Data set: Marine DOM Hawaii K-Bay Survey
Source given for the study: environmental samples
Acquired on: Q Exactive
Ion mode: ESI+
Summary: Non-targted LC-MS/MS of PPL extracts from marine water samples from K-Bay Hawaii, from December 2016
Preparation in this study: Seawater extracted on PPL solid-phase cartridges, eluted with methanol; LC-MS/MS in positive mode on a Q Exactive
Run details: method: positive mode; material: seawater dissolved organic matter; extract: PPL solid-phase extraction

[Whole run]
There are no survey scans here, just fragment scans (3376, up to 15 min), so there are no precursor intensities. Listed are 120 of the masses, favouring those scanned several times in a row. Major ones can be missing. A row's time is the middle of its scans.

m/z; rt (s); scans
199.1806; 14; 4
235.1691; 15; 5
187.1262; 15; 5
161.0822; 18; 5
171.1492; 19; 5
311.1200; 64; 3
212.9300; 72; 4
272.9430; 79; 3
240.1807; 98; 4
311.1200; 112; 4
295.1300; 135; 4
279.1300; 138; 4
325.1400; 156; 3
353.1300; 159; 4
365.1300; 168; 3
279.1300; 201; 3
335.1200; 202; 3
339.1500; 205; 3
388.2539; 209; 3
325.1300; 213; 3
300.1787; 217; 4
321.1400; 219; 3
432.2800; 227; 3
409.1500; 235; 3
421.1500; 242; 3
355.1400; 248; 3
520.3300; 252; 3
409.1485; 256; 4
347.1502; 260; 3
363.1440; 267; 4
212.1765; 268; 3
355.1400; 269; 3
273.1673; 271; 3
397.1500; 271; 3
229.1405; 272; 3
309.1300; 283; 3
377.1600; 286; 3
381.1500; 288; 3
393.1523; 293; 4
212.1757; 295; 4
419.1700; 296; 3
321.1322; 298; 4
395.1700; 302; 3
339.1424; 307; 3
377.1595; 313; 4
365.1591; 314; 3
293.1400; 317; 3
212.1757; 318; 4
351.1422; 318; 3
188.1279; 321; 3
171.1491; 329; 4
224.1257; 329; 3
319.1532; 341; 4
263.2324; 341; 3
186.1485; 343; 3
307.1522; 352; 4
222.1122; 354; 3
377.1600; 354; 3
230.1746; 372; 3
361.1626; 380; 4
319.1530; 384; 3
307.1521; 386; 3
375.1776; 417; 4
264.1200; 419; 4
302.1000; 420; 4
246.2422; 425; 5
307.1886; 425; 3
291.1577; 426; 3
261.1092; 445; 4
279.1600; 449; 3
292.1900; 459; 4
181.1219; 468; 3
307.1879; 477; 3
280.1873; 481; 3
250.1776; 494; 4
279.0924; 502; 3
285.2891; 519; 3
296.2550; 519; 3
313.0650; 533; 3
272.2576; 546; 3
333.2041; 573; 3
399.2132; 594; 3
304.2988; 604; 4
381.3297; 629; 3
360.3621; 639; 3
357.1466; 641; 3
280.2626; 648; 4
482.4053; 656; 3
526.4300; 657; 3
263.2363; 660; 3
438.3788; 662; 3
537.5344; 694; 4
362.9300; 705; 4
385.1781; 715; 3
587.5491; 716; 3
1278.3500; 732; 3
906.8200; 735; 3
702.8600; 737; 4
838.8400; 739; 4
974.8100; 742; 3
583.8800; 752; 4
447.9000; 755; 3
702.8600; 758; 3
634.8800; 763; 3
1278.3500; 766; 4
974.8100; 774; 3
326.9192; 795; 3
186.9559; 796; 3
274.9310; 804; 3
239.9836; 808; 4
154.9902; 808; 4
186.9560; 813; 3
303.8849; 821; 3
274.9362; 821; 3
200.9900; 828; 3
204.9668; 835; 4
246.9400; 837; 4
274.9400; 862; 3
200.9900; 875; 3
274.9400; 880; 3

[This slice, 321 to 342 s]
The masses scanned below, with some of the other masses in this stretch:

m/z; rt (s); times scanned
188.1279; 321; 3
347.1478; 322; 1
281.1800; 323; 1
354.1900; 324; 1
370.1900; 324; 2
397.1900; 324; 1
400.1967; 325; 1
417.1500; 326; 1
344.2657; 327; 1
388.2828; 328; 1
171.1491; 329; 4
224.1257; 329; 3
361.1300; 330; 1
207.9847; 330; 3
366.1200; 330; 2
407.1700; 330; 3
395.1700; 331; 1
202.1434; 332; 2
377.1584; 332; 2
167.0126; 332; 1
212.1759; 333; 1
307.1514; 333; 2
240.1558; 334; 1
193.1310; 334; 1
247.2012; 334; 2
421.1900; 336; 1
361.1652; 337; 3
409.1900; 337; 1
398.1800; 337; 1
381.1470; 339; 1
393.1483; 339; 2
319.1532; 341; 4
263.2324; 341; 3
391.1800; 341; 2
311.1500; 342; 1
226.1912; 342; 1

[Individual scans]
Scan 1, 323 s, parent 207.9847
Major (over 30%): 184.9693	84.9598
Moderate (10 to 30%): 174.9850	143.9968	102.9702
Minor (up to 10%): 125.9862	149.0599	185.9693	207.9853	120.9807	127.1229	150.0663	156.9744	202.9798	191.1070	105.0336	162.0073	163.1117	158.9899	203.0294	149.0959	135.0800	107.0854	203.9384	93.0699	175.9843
Reads as inorganic or metal-containing ion. (p = 0.80)

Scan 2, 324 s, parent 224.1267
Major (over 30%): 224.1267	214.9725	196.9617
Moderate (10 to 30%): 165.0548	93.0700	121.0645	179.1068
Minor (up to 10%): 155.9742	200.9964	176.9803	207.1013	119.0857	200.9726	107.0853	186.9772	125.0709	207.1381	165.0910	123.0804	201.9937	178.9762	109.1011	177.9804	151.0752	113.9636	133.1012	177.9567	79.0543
Losses from the precursor: NH3 to 207.1013, CH3NO to 179.1068. Low-mass fragments fit 133.1012 C10H13+, 123.0804 C8H11O+, 119.0857 C9H11+, 109.1011 C8H13+, 107.0853 C8H11+, 93.0700 C7H9+, 79.0543 C6H7+.

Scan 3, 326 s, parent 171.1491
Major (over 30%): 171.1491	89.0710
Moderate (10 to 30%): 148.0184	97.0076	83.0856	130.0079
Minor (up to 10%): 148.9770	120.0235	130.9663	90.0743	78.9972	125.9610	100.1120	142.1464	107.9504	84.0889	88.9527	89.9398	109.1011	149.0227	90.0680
C9H19N2O+; most likely C9H18N2O as [M+H]+. No structure assigned. This scan alone may not settle the call. (p = 0.88).
Annotated peaks:
  83.0856 C6H11+ (C3H8N2O lost)
  89.0710 C3H9N2O+ (C6H10 lost)
  171.1491 precursor
Possible structures for C9H18N2O [M+H]+ (probability):
  2-amino-N-cyclohexylpropanamide, CC(N)C(=O)NC1CCCCC1 (16%)
  1-Cyclohexyl-3-ethylurea, CCNC(=O)NC1CCCCC1 (6%)
  something else (78%)

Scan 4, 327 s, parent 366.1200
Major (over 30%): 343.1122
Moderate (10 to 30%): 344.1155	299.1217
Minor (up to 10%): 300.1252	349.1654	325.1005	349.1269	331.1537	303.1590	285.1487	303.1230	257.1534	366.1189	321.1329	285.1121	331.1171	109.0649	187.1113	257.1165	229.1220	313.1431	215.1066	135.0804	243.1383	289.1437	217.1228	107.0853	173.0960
Reads as metal adduct ion. (p = 0.52)

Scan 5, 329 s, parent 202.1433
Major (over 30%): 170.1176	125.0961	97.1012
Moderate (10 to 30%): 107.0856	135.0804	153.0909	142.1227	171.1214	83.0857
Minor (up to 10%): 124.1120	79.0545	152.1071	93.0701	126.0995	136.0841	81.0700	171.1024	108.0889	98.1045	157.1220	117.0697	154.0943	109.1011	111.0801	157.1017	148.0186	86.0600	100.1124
C10H20NO3+; most likely C10H19NO3 as [M+H]+. No structure assigned. (p = 0.99).
Annotated peaks:
  79.0545 C6H7+
  83.0857 C6H11+
  93.0701 C7H9+
  97.1012 C7H13+
  107.0856 C8H11+
  124.1120 C8H14N+ (C2H6O3 lost)
  125.0961 C8H13O+ (C2H7NO2 lost)
  135.0804 C9H11O+
  142.1227 C8H16NO+ (C2H4O2 lost)
  152.1071 C9H14NO+
  153.0909 C9H13O2+
  170.1176 C9H16NO2+ (CH4O lost)
Possible structures for C10H19NO3 [M+H]+ (probability):
  methyl 9-amino-9-oxononanoate, COC(=O)CCCCCCCC(N)=O (42%)
  10-amino-10-oxodecanoic acid, NC(=O)CCCCCCCCC(=O)O (3%)
  8-amino-3,6-dimethyl-8-oxooctanoic acid, CC(CCC(C)CC(=O)O)CC(N)=O (3%)
  something else (52%)

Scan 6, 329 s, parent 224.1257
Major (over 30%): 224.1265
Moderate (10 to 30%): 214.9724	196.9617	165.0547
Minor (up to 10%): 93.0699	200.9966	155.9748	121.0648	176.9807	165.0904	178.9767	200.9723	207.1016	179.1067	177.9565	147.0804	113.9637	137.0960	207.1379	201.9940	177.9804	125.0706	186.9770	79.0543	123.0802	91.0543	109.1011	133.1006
Elutes with scan 5, and the two masses fit one molecule, C10H19NO3, as [M+H]+ there and [M+Na]+ here. That would make the ion C10H19NNaO3+.

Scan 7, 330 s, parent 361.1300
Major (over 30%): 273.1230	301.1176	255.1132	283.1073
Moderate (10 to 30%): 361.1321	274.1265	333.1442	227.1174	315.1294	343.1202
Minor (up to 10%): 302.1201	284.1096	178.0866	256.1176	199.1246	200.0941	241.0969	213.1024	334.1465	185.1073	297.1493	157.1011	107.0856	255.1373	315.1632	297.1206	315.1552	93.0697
Reads as metal adduct ion. (p = 0.52)

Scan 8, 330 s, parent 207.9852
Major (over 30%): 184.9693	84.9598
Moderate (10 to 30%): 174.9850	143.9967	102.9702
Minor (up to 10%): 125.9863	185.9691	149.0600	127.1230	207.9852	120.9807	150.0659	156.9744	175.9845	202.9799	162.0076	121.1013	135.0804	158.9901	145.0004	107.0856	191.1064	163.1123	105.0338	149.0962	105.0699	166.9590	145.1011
Reads as inorganic or metal-containing ion. (p = 0.80)

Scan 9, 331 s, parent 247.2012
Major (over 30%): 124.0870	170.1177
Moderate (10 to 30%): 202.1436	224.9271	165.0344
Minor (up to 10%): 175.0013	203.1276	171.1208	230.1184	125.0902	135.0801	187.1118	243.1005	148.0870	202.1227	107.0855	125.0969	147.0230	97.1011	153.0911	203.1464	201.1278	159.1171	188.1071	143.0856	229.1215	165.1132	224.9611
Best ion formula, uncertain: C12H27N2O3+.

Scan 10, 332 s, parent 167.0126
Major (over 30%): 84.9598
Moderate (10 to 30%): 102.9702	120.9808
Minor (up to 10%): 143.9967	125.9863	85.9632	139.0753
Reads as inorganic or metal-containing ion. (p = 0.80)

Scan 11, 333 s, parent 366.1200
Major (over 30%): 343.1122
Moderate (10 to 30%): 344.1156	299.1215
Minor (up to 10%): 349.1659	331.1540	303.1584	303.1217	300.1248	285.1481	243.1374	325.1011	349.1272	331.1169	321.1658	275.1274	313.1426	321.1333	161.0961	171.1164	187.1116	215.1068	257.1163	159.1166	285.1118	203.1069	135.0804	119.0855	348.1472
Reads as metal adduct ion. (p = 0.52)

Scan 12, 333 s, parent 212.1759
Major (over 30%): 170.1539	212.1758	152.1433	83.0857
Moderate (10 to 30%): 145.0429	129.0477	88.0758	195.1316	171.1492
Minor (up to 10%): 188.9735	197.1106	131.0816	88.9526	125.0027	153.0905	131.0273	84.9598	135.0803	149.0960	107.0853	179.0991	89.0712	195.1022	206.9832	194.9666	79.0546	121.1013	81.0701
C11H22N3O+; most likely C11H21N3O as [M+H]+. No structure assigned. This scan alone may not settle the call. (p = 0.76).
Annotated peaks:
  83.0857 C6H11+
  88.0758 C4H10NO+
  89.0712 C3H9N2O+
  107.0853 C8H11+
  152.1433 C10H18N+ (CH4N2O lost)
  170.1539 C10H20NO+ (CH2N2 lost)
  171.1492 C9H19N2O+ (C2H3N lost)
  212.1758 precursor

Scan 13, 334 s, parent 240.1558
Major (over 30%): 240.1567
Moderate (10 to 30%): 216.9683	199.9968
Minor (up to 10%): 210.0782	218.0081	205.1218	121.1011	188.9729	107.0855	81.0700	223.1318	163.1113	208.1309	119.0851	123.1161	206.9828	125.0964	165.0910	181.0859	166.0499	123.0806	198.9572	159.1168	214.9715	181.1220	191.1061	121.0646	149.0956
Losses from the precursor: CH4O to 208.1309.

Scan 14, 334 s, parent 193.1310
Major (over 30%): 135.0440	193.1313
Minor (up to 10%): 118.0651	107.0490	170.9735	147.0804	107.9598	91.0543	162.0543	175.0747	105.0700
Best ion formula, uncertain: C9H18N2NaO+. This ion alone may not settle the call. Some main peaks are unassigned, so the spectrum may be mixed.

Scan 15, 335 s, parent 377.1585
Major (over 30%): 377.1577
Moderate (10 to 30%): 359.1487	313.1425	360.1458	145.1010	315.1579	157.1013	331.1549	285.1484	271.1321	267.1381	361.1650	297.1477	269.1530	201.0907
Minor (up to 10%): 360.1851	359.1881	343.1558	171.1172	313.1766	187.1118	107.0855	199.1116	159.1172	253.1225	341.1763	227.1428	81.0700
C20H25O7+; most likely C20H24O7 as [M+H]+. No structure assigned. (p = 0.72).
Annotated peaks:
  81.0700 C6H9+
  107.0855 C8H11+
  145.1010 C11H13+
  157.1013 C12H13+
  159.1172 C12H15+
  171.1172 C13H15+
  187.1118 C13H15O+
  199.1116 C14H15O+
  201.0907 C13H13O2+
  227.1428 C16H19O+
  253.1225 C17H17O2+
  267.1381 C18H19O2+
  269.1530 C18H21O2+
  271.1321 C17H19O3+
  285.1484 C18H21O3+ (C2H4O4 lost)
  297.1477 C19H21O3+ (CH4O4 lost)
  313.1425 C19H21O4+ (CH2O2 + H2O lost)
  315.1579 C19H23O4+ (CH2O3 lost)
  331.1549 C19H23O5+ (CH2O2 lost)
  359.1487 C20H23O6+ (H2O lost)
  377.1577 precursor
Possible structures for C20H24O7 [M+H]+ (probability):
  CC1CC23OC(=O)C4C5(O)OC(C)(CC5C)C(=O)C5=CC2C(O)C1(C)OC543 (7%)
  Ailanthone, C=C1C(O)C2(O)OCC34C(CC5C(C)=CC(=O)C(O)C5(C)C23)OC(=O)CC14 (6%)
  something else (87%)

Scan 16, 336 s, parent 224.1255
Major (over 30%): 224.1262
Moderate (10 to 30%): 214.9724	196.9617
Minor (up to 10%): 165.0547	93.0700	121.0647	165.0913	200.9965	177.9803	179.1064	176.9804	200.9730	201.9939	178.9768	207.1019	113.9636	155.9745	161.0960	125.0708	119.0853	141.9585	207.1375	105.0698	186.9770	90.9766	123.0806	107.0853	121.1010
Appears at about the same time as scan 5, and the two masses fit one molecule, C10H19NO3, as [M+H]+ there and [M+Na]+ here. That would make the ion C10H19NNaO3+.

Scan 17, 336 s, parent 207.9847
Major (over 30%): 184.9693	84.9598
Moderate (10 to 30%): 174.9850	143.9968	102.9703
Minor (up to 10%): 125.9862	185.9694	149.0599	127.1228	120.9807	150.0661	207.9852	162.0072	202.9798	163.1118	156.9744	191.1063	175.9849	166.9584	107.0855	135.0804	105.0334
Reads as inorganic or metal-containing ion. (p = 0.80)

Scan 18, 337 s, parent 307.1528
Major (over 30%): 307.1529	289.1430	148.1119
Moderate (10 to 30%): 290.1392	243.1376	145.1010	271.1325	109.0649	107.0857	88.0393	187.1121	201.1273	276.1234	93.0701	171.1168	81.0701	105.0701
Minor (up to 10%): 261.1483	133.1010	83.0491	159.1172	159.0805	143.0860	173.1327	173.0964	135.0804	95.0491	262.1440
[M+H]+ of C17H22O5; best candidate, uncertain: Tenulin, CC1CC2OC(=O)C3(C)C2C(OC3(C)O)C2(C)C(=O)C=CC12. (p = 0.65).
Annotated peaks:
  81.0701 C6H9+
  83.0491 C5H7O+
  93.0701 C7H9+
  95.0491 C6H7O+
  105.0701 C8H9+
  107.0857 C8H11+
  109.0649 C7H9O+
  133.1010 C10H13+
  135.0804 C9H11O+
  143.0860 C11H11+
  145.1010 C11H13+
  159.0805 C11H11O+
  159.1172 C12H15+
  171.1168 C13H15+
  173.0964 C12H13O+
  173.1327 C13H17+
  187.1121 C13H15O+
  201.1273 C14H17O+
  243.1376 C16H19O2+ (CH2O2 + H2O lost)
  261.1483 C16H21O3+ (CH2O2 lost)
  271.1325 C17H19O3+ (2 H2O lost)
  289.1430 C17H21O4+ (H2O lost)
  307.1529 precursor
Possible structures for C17H22O5 [M+H]+ (probability):
  Tenulin, CC1CC2OC(=O)C3(C)C2C(OC3(C)O)C2(C)C(=O)C=CC12 (65%)
  something else (35%)

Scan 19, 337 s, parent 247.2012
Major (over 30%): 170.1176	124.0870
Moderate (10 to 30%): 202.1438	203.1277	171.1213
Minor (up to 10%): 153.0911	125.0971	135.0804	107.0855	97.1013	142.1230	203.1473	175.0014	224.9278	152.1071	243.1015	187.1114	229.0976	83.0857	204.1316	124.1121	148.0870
Best ion formula, uncertain: C12H27N2O3+. This ion alone may not settle the call. (p = 0.51).
Annotated peaks:
  97.1013 C7H13+
  107.0855 C8H11+
  125.0971 C8H13O+
  135.0804 C9H11O+
  142.1230 C8H16NO+
  170.1176 C9H16NO2+
  202.1438 C10H20NO3+ (C2H7N lost)

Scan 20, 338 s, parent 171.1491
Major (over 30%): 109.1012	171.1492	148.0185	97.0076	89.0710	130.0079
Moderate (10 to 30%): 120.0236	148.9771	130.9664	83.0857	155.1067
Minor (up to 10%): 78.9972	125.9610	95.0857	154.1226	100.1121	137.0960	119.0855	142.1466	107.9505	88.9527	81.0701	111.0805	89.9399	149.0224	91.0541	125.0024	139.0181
Ion formula C9H19N2O+; adduct and structure open. This scan alone may not settle the call. Some main peaks are unassigned, so the spectrum may be mixed.

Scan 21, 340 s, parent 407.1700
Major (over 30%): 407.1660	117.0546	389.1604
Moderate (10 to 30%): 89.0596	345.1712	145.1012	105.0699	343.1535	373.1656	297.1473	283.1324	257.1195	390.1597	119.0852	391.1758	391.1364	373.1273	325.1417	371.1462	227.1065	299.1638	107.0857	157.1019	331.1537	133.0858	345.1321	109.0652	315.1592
Formula candidates: C21H27O8+ 0.85. Top candidate: [M+H]+ of C21H26O8. If C21H27O8+: fragments: 389.1604 C21H25O7+, 373.1273 C20H21O7+, 345.1712 C20H25O5+, 345.1321 C19H21O6+, 343.1535 C20H23O5+, 331.1537 C19H23O5+, 315.1592 C19H23O4+, 299.1638 C19H23O3+, 297.1473 C19H21O3+, 283.1324 C18H19O3+, 227.1065 C15H15O2+, 157.1019 C12H13+, 145.1012 C11H13+, 133.0858 C6H13O3+, 119.0852 C9H11+, 117.0546 C5H9O3+, 109.0652 C7H9O+, 107.0857 C8H11+, 105.0699 C8H9+, 89.0596 C4H9O2+. Losses from the precursor: H2O to 389.1604, CH2O2 + H2O to 343.1535, C6H12O6 to 227.1065.

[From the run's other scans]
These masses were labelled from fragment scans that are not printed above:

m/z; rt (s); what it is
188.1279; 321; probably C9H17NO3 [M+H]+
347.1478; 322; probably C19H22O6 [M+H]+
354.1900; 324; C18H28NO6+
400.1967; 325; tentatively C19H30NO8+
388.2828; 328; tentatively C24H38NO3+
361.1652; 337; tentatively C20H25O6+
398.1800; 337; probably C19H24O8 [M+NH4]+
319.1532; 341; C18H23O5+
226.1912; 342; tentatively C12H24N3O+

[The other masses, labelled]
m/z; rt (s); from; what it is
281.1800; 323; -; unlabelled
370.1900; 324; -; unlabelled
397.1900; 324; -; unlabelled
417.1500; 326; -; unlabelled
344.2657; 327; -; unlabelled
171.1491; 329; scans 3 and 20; probably C9H18N2O [M+H]+
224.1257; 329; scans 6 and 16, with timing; probably [M+Na]+ of the molecule that gives 202.1434 (C10H19NO3)
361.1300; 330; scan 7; probably a metal adduct ion
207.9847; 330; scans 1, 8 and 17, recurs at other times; probably an inorganic or metal-containing ion (perhaps background, or a peak's tail)
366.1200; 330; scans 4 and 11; probably a metal adduct ion
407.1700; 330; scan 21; unlabelled
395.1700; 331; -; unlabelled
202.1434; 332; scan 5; probably C10H19NO3 [M+H]+
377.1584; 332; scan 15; probably C20H24O7 [M+H]+
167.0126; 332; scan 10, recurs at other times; probably an inorganic or metal-containing ion (perhaps background, or a peak's tail)
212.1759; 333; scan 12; probably C11H21N3O [M+H]+
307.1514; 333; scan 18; tentatively Tenulin, C17H22O5 [M+H]+
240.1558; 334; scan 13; unlabelled
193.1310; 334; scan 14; tentatively C9H18N2NaO+ (the spectrum may be mixed)
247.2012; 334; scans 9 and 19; tentatively C12H27N2O3+
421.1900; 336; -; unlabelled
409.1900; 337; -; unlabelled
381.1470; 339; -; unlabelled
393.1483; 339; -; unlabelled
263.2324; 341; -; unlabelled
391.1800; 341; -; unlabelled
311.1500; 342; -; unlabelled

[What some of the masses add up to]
- At 332 s, 2 masses probably come from one molecule, C10H19NO3: 202.1434 [M+H]+ and 224.1257 [M+Na]+.